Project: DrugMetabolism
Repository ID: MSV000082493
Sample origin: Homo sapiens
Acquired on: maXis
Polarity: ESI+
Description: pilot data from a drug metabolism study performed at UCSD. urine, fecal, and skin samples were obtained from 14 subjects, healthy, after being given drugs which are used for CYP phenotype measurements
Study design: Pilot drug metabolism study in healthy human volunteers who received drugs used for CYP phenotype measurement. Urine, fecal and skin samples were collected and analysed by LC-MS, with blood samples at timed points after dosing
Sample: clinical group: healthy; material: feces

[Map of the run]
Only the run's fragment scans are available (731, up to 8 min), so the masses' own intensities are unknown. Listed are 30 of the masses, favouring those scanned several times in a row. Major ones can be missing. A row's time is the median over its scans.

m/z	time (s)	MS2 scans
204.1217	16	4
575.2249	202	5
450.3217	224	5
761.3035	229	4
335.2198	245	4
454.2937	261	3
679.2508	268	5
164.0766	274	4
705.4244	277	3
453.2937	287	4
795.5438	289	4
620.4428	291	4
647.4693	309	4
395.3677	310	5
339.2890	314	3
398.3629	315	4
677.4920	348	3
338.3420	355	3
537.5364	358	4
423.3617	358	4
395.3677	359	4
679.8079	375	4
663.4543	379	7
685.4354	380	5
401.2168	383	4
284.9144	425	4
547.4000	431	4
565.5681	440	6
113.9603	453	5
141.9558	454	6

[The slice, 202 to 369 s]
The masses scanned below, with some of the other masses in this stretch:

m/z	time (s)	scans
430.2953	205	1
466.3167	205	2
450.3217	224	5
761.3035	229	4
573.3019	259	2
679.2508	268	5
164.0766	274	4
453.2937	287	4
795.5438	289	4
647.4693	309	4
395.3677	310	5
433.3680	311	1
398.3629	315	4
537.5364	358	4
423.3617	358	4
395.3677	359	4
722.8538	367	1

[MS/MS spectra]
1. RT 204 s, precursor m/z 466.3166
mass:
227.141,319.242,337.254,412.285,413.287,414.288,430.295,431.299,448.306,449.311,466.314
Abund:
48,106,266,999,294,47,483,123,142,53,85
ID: C26H43NO6, seen as [M+H]+. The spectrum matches glycocholic acid, CC(CCC(=O)NCC(=O)O)C1CCC2C3C(O)CC4CC(O)CCC4(C)C3CC(O)C12C (MSI level 2). Class: Steroids and steroid derivatives.
Annotated peaks: 466.314 = precursor; 448.306 = C26H42NO5+ (loss of H2O); 430.295 = C26H40NO4+ (loss of 2 H2O); 412.285 = C26H38NO3+ (loss of 3 H2O); 319.242 = C24H31+; 227.141 = C16H19O+

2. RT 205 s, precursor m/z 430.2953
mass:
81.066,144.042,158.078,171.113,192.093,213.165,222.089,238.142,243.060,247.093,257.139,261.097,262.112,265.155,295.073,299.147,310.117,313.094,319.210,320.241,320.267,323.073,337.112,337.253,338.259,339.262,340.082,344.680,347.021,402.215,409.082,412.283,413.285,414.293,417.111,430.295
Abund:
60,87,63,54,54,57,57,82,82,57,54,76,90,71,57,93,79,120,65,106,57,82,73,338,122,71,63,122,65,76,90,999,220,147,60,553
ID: Appears at about the same time as scan 1, and the two masses fit one molecule, C26H43NO6, as [M+H]+ there and [M+H-2H2O]+ here. So this ion is probably C26H40NO4+.
Annotated peaks: 430.295 = precursor; 412.283 = C26H38NO3+ (loss of H2O); 337.253 = C24H33O+ (loss of C2H7NO3); 247.093 = C14H15O4+ (loss of C12H25N); 238.142 = C13H20NO3+ (loss of C13H20O); 222.089 = C15H12NO+; 213.165 = C16H21+; 144.042 = C9H6NO+

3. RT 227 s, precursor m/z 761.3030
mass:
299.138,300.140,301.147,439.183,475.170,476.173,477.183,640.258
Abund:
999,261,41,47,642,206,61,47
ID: Best ion formula, uncertain: C39H45N4O12+. (p = 0.69).
Annotated peaks: 299.138 = C17H19N2O3+

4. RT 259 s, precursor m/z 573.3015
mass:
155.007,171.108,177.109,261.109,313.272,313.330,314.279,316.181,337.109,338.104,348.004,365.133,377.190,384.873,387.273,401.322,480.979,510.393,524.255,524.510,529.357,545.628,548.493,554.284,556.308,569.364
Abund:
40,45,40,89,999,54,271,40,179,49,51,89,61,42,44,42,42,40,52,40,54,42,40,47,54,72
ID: A weak lead: LPI 16:0, C25H49O12P, [M+H]+. (p = 0.59).
Annotated peaks: 401.322 = C23H45O5+ (loss of C2H5O7P); 387.273 = C21H39O6+ (loss of C4H11O6P); 377.190 = C14H34O9P+ (loss of C11H16O3); 313.272 = C19H37O3+

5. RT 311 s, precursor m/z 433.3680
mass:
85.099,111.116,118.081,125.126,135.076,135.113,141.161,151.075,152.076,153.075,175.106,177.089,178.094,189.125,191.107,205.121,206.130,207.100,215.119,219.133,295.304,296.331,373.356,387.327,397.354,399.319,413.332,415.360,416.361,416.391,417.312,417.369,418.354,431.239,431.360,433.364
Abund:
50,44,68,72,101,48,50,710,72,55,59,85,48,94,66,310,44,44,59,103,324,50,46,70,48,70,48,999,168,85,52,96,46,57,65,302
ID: Likely formula C28H48O3 ([M+H]+, ion C28H49O3+). (p = 0.75). Likely class: Prenol lipids.
Structure candidates for C28H48O3 [M+H]+, most likely first: 13'-Hydroxy-gamma-tocopherol, Cc1c(O)cc2c(c1C)OC(C)(CCCC(C)CCCC(C)CCCC(C)CO)CC2 18%; Cc1cc(O)c(C)c2c1OC(C)(CCCC(C)CCCC(C)CCCC(C)CO)CC2 (in silico) 8%; CC1=C(C)C2(O)OC(C)(CCCC(C)CCCC(C)CCCC(C)C)CCC2=CC1=O 6%; gamma-tocopherylquinone, CC1=C(C)C(=O)C(CCC(C)(O)CCCC(C)CCCC(C)CCCC(C)C)=CC1=O 4%; something else 64%
Annotated peaks: 433.364 = precursor; 415.360 = C28H47O2+ (loss of H2O); 387.327 = C26H43O2+ (loss of C2H6O); 207.100 = C12H15O3+; 205.121 = C13H17O2+; 191.107 = C12H15O2+; 189.125 = C13H17O+; 177.089 = C11H13O2+; 151.075 = C9H11O2+; 111.116 = C8H15+

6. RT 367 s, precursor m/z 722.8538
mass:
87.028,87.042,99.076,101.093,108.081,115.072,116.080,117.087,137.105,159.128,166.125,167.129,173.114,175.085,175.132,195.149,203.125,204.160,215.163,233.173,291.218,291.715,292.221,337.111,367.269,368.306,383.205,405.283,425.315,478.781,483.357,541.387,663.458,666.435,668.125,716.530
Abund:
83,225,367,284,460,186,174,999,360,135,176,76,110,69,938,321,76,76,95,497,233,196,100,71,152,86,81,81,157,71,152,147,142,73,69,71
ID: Low-mass fragments fit 108.081 C7H10N+, 87.042 C4H7O2+. No formula scored well. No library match.

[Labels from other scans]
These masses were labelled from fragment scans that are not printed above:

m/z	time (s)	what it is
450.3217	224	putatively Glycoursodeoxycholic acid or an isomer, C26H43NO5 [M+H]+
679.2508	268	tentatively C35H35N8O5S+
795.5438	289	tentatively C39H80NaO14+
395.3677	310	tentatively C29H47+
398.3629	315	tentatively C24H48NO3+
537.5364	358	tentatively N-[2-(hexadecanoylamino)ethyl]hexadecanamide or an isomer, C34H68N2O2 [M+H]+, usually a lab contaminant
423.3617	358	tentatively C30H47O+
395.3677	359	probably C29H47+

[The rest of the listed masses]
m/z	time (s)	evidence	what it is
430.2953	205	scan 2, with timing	probably [M+H-2H2O]+ of the molecule that gives 466.3167 (putatively glycocholic acid)
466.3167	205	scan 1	putatively glycocholic acid, C26H43NO6 [M+H]+
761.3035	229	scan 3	tentatively C39H45N4O12+
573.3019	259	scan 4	tentatively LPI 16:0, C25H49O12P [M+H]+
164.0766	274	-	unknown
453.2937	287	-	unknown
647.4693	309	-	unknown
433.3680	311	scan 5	probably C28H48O3 [M+H]+
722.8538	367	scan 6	unknown

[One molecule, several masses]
- At 205 s, 2 masses probably come from one molecule, putatively glycocholic acid (C26H43NO6): 466.3167 [M+H]+ and 430.2953 [M+H-2H2O]+.